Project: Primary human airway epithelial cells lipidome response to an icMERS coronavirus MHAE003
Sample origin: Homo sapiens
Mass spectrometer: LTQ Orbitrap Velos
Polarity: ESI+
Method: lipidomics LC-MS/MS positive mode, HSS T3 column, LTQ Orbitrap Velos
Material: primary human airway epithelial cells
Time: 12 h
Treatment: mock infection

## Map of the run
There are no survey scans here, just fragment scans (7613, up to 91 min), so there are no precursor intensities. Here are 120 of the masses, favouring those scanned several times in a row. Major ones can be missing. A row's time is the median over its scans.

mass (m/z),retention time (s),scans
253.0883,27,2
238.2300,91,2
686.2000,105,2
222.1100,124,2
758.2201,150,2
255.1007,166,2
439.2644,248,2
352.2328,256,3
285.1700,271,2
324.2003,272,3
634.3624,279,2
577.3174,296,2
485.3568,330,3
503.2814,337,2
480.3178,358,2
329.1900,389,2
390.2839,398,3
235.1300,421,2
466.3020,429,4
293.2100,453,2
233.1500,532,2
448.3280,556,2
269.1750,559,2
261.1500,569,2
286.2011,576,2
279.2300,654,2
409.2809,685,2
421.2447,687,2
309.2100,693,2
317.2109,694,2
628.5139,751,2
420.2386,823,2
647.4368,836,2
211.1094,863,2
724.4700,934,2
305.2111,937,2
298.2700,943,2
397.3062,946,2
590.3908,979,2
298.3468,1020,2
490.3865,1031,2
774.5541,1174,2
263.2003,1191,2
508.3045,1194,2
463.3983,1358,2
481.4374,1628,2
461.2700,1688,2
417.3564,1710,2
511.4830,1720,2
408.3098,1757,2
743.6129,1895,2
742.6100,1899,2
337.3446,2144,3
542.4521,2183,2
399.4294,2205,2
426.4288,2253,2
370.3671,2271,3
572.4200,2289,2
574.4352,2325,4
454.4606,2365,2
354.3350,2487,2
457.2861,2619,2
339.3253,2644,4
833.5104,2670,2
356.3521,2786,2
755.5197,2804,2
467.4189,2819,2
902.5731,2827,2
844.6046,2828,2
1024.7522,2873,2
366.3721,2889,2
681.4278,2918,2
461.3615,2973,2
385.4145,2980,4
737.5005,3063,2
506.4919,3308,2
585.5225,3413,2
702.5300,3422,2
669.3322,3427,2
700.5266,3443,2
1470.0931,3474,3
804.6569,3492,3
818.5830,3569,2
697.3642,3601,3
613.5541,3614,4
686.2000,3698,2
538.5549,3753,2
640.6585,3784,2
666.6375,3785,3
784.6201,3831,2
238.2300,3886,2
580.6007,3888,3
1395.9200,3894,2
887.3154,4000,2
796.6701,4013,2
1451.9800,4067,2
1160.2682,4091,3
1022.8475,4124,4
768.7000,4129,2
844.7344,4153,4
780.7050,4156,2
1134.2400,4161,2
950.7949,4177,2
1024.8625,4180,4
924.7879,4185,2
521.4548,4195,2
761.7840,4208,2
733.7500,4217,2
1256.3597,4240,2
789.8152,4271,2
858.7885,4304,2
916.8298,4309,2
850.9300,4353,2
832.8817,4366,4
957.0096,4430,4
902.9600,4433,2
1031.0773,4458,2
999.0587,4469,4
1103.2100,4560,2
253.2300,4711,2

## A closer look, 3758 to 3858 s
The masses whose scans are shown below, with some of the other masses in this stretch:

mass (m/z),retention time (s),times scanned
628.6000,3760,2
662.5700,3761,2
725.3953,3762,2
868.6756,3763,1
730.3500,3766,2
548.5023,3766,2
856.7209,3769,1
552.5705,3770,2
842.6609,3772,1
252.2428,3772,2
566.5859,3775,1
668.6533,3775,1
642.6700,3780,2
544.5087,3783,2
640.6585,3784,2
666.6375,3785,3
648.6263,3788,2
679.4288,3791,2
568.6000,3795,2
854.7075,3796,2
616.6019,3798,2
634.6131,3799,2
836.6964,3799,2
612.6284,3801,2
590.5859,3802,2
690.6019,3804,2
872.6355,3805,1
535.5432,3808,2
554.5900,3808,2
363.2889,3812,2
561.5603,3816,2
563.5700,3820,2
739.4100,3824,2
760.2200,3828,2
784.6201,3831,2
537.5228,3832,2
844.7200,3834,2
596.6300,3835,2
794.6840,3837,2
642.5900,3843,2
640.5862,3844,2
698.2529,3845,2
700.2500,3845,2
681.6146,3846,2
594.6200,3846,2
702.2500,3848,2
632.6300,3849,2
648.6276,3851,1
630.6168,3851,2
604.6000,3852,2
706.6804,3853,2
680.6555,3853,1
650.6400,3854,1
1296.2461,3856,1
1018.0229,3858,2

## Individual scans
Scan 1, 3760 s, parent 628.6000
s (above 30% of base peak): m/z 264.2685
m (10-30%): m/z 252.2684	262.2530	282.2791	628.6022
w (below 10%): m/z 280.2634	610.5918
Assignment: ceramide; Cer 18:1;O2/24:2; C42H79NO3; [M+H-H2O]+. Double-bond positions are not determined.
Peaks: 252.2684: C17H34N+; 262.2530: C18H32N+; 264.2685: C18H34N+; 282.2791: C18H36NO+; 610.5918: C42H76NO+ loss of H2O; 628.6022: C42H78NO2+ precursor

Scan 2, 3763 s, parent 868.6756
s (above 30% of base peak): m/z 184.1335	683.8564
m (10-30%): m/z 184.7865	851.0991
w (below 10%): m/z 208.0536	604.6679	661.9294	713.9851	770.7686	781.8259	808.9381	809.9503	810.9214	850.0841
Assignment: Tentatively the lipid PC 42:3 (C50H94NO8P, [M+H]+). This scan alone may not settle the call.
Peaks: 184.1335: C10H18NO2+

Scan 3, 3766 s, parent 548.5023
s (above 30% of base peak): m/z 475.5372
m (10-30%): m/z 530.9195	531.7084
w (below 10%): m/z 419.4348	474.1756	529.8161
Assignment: Best ion formula, uncertain: C35H66NO3+. This scan alone may not settle the call. Some main peaks are unassigned, so the spectrum may be mixed.

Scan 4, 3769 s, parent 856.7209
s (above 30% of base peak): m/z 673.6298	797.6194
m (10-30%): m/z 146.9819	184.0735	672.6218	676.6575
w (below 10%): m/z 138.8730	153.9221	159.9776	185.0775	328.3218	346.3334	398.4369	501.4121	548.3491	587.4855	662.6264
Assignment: Best ion formula, uncertain: C50H98NO9+.
Peaks: 328.3218: C20H42NO2+; 346.3334: C20H44NO3+; 398.4369: C26H56NO+; 501.4121: C29H57O6+; 587.4855: C34H67O7+; 673.6298: C41H85O6+; 676.6575: C44H86NO3+

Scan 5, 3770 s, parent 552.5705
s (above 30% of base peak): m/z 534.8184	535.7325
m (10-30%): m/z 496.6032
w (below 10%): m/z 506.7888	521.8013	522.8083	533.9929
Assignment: The ion is C36H74NO2+. This scan alone may not settle the call.

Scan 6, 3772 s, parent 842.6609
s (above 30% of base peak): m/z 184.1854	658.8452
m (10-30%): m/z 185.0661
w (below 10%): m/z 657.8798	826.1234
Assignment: Best ion formula, uncertain: C48H93NO8P+. This scan alone may not settle the call. Some main peaks are unassigned, so the spectrum may be mixed.

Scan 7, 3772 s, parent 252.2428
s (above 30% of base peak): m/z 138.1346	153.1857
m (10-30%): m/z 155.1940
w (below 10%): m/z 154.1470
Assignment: The ion is C15H30N3+. This scan alone may not settle the call. Some main peaks are unassigned, so the spectrum may be mixed.

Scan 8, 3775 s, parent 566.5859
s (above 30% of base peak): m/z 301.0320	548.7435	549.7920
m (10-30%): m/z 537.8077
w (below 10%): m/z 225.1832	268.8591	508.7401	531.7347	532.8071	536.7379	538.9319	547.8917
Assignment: Best ion formula, uncertain: C37H76NO2+. This scan alone may not settle the call.

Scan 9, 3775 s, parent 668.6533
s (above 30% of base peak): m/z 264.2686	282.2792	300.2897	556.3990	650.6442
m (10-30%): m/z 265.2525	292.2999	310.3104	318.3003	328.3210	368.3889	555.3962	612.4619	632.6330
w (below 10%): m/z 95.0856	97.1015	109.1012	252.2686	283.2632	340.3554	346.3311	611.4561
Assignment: C42H86NO4+; most likely C42H85NO4 as [M+H]+. No structure assigned. Likely class: Sphingolipids.
Peaks: 95.0856: C7H11+; 109.1012: C8H13+; 264.2686: C18H34N+; 265.2525: C18H33O+; 282.2792: C18H36NO+; 283.2632: C18H35O2+; 292.2999: C20H38N+; 300.2897: C18H38NO2+; 310.3104: C20H40NO+; 318.3003: C18H40NO3+; 328.3210: C20H42NO2+; 340.3554: C22H46NO+; 346.3311: C20H44NO3+; 368.3889: C24H50NO+; 632.6330: C42H82NO2+ loss of 2 H2O; 650.6442: C42H84NO3+ loss of H2O

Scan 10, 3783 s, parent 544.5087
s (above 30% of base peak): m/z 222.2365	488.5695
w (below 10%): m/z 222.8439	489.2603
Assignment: The ion is C36H66NO2+. This scan alone may not settle the call. Some main peaks are unassigned, so the spectrum may be mixed.

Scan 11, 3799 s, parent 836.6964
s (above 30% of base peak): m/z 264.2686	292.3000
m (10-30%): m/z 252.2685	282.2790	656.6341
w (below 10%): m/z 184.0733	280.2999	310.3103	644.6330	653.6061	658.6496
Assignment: hexosylceramide; HexCer 44:3;O2; C50H93NO8; [M+H]+.
Peaks: 252.2685: C17H34N+; 264.2686: C18H34N+; 280.2999: C19H38N+; 282.2790: C18H36NO+; 292.3000: C20H38N+; 310.3103: C20H40NO+; 653.6061: C41H81O5+; 656.6341: C44H82NO2+; 658.6496: C44H84NO2+

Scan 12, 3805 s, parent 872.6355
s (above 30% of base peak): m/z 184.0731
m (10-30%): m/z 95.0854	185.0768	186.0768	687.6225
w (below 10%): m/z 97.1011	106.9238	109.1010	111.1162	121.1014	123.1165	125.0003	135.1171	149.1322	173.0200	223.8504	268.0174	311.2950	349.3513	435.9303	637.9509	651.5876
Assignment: C48H91NO10P+; most likely C48H90NO10P as [M+H]+. No structure assigned.
Peaks: 95.0854: C7H11+; 97.1011: C7H13+; 109.1010: C8H13+; 111.1162: C8H15+; 121.1014: C9H13+; 123.1165: C9H15+; 125.0003: C2H6O4P+; 135.1171: C10H15+; 184.0731: C5H15NO4P+; 311.2950: C20H39O2+

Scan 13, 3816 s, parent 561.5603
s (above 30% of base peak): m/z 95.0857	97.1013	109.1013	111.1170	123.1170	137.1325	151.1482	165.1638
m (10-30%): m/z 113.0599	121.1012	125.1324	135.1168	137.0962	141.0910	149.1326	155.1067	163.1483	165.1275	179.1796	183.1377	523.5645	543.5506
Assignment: Best ion formula, uncertain: C38H73O2+.
Peaks: 95.0857: C7H11+; 97.1013: C7H13+; 109.1013: C8H13+; 111.1170: C8H15+; 113.0599: C6H9O2+; 121.1012: C9H13+; 123.1170: C9H15+; 125.1324: C9H17+; 135.1168: C10H15+; 137.0962: C9H13O+; 137.1325: C10H17+; 141.0910: C8H13O2+; 149.1326: C11H17+; 151.1482: C11H19+; 155.1067: C9H15O2+; 163.1483: C12H19+; 165.1275: C11H17O+; 165.1638: C12H21+; 179.1796: C13H23+; 183.1377: C11H19O2+; 543.5506: C38H71O+ loss of H2O

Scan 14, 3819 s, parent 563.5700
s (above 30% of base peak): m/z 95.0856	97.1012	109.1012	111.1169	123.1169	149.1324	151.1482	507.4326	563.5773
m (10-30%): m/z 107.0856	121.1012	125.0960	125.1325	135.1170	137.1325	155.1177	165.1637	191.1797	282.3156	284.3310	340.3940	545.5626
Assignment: C38H75O2+; most likely C38H74O2 as [M+H]+. No structure assigned.
Peaks: 95.0856: C7H11+; 97.1012: C7H13+; 107.0856: C8H11+; 109.1012: C8H13+; 111.1169: C8H15+; 121.1012: C9H13+; 123.1169: C9H15+; 125.0960: C8H13O+; 125.1325: C9H17+; 135.1170: C10H15+; 137.1325: C10H17+; 149.1324: C11H17+; 151.1482: C11H19+; 165.1637: C12H21+; 191.1797: C14H23+; 545.5626: C38H73O+ loss of H2O; 563.5773: C38H75O2+ precursor

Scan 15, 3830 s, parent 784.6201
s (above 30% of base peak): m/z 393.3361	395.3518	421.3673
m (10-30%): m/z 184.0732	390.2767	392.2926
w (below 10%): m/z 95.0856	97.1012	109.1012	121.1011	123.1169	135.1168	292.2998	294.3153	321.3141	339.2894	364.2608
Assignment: The ion is C45H87NO7P+.
Peaks: 95.0856: C7H11+; 97.1012: C7H13+; 109.1012: C8H13+; 121.1011: C9H13+; 123.1169: C9H15+; 135.1168: C10H15+; 184.0732: C5H15NO4P+; 292.2998: C20H38N+; 294.3153: C20H40N+; 339.2894: C21H39O3+; 393.3361: C25H45O3+; 395.3518: C25H47O3+; 421.3673: C27H49O3+

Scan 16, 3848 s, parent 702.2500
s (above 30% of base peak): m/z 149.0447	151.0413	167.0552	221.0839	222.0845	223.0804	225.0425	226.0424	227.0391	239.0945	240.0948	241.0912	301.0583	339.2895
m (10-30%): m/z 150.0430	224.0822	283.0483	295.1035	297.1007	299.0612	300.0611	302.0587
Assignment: No confident match or formula.

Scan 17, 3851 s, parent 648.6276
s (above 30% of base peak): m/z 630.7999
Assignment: Best ion formula, uncertain: C42H82NO3+. Some main peaks are unassigned, so the spectrum may be mixed.

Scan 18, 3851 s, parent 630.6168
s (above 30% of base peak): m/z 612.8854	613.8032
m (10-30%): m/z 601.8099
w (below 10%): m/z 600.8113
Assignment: The ion is C42H80NO2+. This scan alone may not settle the call. Some main peaks are unassigned, so the spectrum may be mixed.

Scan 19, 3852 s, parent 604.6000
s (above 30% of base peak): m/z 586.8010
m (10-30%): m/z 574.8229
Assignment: The ion is C40H78NO2+. This scan alone may not settle the call. Some main peaks are unassigned, so the spectrum may be mixed.

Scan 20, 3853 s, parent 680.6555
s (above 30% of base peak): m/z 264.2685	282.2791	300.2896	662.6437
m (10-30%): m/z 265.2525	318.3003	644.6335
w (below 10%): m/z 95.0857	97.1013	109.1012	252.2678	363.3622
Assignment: Tentatively the lipid Cer 43:1;O3 (C43H85NO4, [M+H]+).
Peaks: 95.0857: C7H11+; 252.2678: C17H34N+; 264.2685: C18H34N+; 265.2525: C18H33O+; 282.2791: C18H36NO+; 300.2896: C18H38NO2+; 318.3003: C18H40NO3+; 363.3622: C25H47O+; 644.6335: C43H82NO2+ loss of 2 H2O; 662.6437: C43H84NO3+ loss of H2O

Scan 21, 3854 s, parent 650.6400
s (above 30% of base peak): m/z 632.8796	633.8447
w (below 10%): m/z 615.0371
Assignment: The ion is C42H84NO3+. This scan alone may not settle the call. Some main peaks are unassigned, so the spectrum may be mixed.

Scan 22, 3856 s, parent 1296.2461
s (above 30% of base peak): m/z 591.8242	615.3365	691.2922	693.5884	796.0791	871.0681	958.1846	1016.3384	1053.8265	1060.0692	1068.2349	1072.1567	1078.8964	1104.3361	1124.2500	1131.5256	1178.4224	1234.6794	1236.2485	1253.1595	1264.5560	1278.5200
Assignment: Best ion formula, uncertain: C84H163N2O6+. Another ion of the same compound would help confirm this. Some main peaks are unassigned, so the spectrum may be mixed.

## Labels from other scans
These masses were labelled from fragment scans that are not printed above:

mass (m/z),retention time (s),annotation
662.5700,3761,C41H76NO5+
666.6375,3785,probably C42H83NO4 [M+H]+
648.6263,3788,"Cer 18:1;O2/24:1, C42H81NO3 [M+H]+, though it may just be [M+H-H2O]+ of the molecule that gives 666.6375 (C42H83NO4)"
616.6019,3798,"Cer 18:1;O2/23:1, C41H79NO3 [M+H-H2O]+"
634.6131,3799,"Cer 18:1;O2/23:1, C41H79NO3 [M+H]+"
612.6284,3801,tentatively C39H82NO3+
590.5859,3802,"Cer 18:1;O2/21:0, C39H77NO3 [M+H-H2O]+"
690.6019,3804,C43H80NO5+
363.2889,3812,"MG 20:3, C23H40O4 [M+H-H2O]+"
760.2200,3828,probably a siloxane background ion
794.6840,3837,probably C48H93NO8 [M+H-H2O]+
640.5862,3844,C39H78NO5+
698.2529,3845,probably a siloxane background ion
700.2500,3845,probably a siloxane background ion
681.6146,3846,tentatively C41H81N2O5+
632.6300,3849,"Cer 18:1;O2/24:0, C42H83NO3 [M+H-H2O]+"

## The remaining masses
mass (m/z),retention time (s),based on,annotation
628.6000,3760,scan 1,"Cer 18:1;O2/24:2, C42H79NO3 [M+H-H2O]+"
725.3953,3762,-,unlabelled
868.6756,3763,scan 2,"tentatively PC 42:3, C50H94NO8P [M+H]+"
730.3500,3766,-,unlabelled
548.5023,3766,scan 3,tentatively C35H66NO3+ (the spectrum may be mixed)
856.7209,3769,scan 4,tentatively C50H98NO9+
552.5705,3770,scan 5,probably C36H74NO2+
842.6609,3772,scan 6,tentatively C48H93NO8P+ (the spectrum may be mixed)
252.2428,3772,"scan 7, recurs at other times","probably C15H30N3+ (the spectrum may be mixed) (perhaps background, or a peak's tail)"
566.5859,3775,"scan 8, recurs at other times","tentatively C37H76NO2+ (perhaps background, or a peak's tail)"
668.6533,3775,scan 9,probably C42H85NO4 [M+H]+
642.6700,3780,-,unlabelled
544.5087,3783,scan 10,probably C36H66NO2+ (the spectrum may be mixed)
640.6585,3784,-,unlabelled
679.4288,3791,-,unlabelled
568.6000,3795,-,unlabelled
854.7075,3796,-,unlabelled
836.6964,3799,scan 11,"HexCer 44:3;O2, C50H93NO8 [M+H]+"
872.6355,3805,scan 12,probably C48H90NO10P [M+H]+
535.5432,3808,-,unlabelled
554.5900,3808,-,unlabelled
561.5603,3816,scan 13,tentatively C38H73O2+
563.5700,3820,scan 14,probably C38H74O2 [M+H]+
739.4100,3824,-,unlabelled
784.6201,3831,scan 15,C45H87NO7P+
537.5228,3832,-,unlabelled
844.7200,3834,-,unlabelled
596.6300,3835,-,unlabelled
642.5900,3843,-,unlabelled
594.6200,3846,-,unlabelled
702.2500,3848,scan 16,unlabelled
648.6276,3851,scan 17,tentatively C42H82NO3+ (the spectrum may be mixed)
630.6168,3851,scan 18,probably C42H80NO2+ (the spectrum may be mixed)
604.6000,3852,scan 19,probably C40H78NO2+ (the spectrum may be mixed)
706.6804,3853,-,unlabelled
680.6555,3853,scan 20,"tentatively Cer 43:1;O3, C43H85NO4 [M+H]+"
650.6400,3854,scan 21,probably C42H84NO3+ (the spectrum may be mixed)
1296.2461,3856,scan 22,tentatively C84H163N2O6+ (the spectrum may be mixed)
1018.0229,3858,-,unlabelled